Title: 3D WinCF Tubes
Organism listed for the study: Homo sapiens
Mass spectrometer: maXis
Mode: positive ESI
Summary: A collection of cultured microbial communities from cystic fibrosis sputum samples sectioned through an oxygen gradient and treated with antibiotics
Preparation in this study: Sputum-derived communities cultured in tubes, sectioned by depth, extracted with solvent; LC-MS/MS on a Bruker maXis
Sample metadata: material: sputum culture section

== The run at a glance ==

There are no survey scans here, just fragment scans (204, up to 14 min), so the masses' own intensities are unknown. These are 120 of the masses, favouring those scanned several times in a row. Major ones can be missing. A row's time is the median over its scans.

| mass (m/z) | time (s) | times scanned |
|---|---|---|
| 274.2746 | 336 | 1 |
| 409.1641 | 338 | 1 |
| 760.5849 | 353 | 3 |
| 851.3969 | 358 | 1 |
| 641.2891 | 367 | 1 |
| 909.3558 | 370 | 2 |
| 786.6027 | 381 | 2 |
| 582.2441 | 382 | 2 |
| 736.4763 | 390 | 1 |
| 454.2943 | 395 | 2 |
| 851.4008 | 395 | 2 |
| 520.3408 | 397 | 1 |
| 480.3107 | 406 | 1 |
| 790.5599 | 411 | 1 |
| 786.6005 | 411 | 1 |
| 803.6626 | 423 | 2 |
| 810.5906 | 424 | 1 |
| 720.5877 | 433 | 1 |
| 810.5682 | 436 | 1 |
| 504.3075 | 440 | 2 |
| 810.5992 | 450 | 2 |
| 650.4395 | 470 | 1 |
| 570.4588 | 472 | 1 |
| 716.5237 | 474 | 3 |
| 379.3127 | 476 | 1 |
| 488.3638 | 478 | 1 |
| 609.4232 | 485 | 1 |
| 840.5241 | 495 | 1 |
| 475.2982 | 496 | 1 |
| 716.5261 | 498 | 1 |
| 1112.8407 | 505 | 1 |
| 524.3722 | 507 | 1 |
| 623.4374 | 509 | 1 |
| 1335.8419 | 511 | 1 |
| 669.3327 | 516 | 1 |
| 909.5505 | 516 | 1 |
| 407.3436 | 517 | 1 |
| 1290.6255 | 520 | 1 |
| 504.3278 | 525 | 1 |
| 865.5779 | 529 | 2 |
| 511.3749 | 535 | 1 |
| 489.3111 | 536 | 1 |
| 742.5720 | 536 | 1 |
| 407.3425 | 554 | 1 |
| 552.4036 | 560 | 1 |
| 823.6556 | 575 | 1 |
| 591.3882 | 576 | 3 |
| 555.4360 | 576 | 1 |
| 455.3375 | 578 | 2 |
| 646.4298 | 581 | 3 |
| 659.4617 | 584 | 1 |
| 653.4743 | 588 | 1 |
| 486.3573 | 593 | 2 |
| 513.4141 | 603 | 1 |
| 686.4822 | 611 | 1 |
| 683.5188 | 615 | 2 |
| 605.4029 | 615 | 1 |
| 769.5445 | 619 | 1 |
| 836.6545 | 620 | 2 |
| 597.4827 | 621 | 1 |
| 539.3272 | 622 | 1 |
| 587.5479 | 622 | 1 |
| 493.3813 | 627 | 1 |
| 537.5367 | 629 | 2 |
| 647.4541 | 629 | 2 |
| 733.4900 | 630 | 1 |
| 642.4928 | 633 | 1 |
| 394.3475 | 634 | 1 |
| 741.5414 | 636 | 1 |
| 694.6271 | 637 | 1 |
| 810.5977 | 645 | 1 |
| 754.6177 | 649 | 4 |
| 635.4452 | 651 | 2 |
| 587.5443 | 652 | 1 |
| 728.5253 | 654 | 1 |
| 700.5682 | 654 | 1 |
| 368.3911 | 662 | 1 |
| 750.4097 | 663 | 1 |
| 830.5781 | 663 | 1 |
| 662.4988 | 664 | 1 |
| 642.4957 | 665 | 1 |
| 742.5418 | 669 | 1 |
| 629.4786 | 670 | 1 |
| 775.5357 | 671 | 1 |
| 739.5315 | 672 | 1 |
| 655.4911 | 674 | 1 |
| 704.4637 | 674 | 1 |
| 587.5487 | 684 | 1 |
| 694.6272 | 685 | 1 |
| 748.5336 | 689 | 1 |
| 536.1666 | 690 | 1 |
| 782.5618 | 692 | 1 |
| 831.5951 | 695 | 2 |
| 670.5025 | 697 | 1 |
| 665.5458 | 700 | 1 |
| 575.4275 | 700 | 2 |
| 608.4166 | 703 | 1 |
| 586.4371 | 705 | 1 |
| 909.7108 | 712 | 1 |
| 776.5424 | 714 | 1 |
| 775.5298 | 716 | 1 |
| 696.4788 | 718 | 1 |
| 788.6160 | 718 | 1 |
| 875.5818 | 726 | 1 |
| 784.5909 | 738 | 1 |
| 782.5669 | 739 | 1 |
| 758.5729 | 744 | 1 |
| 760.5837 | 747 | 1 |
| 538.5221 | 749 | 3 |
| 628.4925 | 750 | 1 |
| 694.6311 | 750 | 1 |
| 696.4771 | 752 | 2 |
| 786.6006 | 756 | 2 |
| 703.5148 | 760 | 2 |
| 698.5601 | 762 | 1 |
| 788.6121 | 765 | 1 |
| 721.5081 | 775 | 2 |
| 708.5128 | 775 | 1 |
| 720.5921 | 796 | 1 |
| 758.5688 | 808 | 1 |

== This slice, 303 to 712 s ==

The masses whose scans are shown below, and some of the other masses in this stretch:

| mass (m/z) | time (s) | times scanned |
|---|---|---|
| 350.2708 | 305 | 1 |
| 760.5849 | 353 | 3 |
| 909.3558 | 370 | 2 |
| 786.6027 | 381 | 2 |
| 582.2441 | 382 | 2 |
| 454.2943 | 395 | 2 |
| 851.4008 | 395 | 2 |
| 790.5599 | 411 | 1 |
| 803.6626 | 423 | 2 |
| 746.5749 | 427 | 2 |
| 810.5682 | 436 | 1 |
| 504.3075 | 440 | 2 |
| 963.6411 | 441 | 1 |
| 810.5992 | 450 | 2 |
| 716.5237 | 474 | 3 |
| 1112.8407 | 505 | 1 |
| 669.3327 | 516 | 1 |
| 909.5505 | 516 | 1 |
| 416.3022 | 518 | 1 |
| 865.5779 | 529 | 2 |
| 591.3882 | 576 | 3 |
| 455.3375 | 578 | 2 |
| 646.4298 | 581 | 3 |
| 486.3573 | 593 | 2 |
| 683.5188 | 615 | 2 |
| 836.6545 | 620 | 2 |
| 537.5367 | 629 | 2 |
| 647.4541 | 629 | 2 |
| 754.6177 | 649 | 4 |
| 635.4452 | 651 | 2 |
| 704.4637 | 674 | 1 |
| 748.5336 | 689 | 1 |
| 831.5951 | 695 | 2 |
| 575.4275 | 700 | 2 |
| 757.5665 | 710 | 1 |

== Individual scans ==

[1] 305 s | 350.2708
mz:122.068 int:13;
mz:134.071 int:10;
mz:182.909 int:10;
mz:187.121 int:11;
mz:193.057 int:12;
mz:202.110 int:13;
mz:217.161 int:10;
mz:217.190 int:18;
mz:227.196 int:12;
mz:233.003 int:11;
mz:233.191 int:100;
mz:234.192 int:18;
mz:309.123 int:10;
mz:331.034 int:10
Tentative composition C21H36NO3+. A better scan would help confirm this.

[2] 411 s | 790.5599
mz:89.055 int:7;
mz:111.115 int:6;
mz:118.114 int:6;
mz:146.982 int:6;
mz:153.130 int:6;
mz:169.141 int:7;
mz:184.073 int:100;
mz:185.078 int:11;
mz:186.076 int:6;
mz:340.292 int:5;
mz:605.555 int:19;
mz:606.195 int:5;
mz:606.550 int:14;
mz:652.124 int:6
Ion formula C42H81NO10P+; adduct and structure open. Confidence 0.91.
Peak formulas, by exact mass:
  111.115 = C8H15+

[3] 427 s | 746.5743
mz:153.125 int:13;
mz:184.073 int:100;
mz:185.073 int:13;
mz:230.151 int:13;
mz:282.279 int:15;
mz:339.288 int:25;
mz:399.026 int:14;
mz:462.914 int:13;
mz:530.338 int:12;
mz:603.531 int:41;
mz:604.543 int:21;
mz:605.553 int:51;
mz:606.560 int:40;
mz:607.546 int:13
Tentative composition C41H81NO8P+. Confidence 0.65.
Peak formulas, by exact mass:
  282.279 = C18H36NO+
  339.288 = C21H39O3+
  603.531 = C39H71O4+
  604.543 = C35H75NO4P+
  605.553 = C39H73O4+
  606.560 = C35H77NO4P+

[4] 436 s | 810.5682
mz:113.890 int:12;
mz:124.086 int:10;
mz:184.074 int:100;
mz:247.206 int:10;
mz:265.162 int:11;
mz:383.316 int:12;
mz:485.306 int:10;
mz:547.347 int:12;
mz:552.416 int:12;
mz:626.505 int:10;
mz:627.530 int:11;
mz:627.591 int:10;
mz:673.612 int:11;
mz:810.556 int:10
Tentative composition C45H81NO9P+. A better scan would help confirm this. Confidence 0.77.
Peak formulas, by exact mass:
  247.206 = C17H27O+
  265.162 = C12H25O6+
  383.316 = C23H43O4+
  552.416 = C32H59NO4P+
  673.612 = C44H81O4+
  810.556 = C45H81NO9P+ precursor

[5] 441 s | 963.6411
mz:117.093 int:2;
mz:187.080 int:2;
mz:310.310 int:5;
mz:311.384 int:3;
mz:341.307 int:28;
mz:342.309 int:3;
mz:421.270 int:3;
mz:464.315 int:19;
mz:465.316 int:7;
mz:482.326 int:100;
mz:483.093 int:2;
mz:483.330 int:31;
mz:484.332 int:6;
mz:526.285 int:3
Ion formula C46H97N2O14P2+; adduct and structure open. Confidence 0.95.
Peak formulas, by exact mass:
  310.310 = C20H40NO+

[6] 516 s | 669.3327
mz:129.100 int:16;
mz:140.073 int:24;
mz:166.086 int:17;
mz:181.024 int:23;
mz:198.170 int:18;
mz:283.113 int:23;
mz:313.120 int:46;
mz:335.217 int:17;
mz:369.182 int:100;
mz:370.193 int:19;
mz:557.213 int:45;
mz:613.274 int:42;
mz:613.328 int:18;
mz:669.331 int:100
Level 4: C36H42FN8O4+.
Peak formulas, by exact mass:
  140.073 = C4H11FNO3+
  181.024 = C7H5N2O4+
  198.170 = C9H20N5+
  613.328 = C35H42FN6O3+ loss of CN2O
  669.331 = C36H42FN8O4+ precursor

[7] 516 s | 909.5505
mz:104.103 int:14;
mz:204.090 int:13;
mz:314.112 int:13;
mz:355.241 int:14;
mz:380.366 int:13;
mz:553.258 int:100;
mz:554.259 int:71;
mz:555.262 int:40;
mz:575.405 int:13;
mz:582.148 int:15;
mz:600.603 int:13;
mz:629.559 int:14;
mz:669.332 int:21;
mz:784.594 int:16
Tentative composition C47H83NaO13P+. A better scan would help confirm this.

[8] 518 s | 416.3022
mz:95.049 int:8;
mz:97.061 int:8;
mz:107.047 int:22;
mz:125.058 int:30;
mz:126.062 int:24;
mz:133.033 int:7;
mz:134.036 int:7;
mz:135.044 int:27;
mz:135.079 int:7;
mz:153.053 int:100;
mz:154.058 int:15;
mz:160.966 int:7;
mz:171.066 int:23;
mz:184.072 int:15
[M+NH4]+ of C23H34N4O2; probably BP1.4979, COCCC(=O)NC1CCC(CCN2CCN(c3cccc(C#N)c3)CC2)CC1 or a near isomer. Confidence 0.75.
Peak formulas, by exact mass:
  95.049 = C6H7O+
  135.044 = C8H7O2+
  171.066 = C9H7N4+
Candidates for C23H34N4O2 [M+NH4]+, with the chance of each:
  BP1.4979, COCCC(=O)NC1CCC(CCN2CCN(c3cccc(C#N)c3)CC2)CC1: 43%
  other: 57%

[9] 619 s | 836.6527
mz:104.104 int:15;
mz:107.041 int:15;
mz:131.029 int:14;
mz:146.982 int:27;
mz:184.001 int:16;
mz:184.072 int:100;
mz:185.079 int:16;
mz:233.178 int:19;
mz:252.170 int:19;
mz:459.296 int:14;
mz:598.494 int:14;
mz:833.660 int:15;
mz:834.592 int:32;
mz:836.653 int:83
Tentative composition C49H91NO7P+. Confidence 0.65.
Peak formulas, by exact mass:
  146.982 = C4H4O4P+
  185.079 = C9H13O4+
  252.170 = C11H27NO3P+
  598.494 = C35H69NO4P+
  836.653 = C49H91NO7P+ precursor

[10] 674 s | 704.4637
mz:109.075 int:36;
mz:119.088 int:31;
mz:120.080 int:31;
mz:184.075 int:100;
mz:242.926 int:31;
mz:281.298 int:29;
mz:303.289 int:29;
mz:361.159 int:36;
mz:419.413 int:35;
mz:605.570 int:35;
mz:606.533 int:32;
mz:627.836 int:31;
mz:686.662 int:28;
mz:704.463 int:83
Lipid: PC O-32:8 (C40H66NO7P, [M+H]+). Sum composition; the individual chains are not resolved.
Peak formulas, by exact mass:
  120.080 = C8H10N+
  303.289 = C18H39O3+
  361.159 = C27H21O+
  704.463 = C40H67NO7P+ precursor

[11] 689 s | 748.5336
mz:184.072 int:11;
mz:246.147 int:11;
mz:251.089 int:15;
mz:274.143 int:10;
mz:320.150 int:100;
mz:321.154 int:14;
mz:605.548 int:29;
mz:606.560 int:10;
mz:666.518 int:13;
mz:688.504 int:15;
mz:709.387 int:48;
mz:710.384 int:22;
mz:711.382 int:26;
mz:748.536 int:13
Formula: undetermined. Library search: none.

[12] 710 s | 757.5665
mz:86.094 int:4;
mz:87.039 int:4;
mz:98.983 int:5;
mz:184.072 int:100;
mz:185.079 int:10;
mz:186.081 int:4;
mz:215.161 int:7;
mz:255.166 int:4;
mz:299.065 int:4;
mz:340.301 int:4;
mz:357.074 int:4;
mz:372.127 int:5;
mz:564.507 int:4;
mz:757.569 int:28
A weak lead: SM 40:7;O2, C45H79N2O6P, [M+H-H2O]+. Confidence 0.58.
Peak formulas, by exact mass:
  98.983 = H4O4P+
  340.301 = C24H38N+
  757.569 = C45H78N2O5P+ precursor

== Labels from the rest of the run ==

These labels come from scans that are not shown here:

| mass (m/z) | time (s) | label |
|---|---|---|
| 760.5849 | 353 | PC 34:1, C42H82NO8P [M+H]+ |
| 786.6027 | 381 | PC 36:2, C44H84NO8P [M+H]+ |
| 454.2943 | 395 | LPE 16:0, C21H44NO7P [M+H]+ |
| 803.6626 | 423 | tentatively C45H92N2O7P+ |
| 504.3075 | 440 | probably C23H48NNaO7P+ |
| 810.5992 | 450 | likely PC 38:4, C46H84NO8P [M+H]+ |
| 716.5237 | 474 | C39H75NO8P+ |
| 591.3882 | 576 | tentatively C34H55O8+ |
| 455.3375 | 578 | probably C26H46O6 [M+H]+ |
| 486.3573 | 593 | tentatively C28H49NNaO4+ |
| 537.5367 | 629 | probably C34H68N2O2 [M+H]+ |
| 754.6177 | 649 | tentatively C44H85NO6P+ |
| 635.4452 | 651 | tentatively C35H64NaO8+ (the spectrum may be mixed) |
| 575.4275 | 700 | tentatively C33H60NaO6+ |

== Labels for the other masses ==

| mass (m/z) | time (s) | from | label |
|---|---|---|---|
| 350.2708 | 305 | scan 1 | tentatively C21H36NO3+ |
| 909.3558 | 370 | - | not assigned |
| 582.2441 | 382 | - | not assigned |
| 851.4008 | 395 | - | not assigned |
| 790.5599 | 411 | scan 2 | C42H81NO10P+ |
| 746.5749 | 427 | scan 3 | tentatively C41H81NO8P+ |
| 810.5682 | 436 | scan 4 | tentatively C45H81NO9P+ |
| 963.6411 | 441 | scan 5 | C46H97N2O14P2+ |
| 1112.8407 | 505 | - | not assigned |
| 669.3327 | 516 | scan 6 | C36H42FN8O4+ |
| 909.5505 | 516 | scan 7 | tentatively C47H83NaO13P+ |
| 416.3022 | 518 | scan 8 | likely BP1.4979 or an isomer, C23H34N4O2 [M+NH4]+ |
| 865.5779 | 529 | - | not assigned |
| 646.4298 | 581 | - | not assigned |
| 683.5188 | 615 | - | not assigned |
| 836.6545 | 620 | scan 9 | tentatively C49H91NO7P+ |
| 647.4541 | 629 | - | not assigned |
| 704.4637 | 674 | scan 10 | PC O-32:8, C40H66NO7P [M+H]+ |
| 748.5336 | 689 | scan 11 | not assigned |
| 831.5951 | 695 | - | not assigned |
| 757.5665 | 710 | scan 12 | tentatively SM 40:7;O2, C45H79N2O6P [M+H-H2O]+ |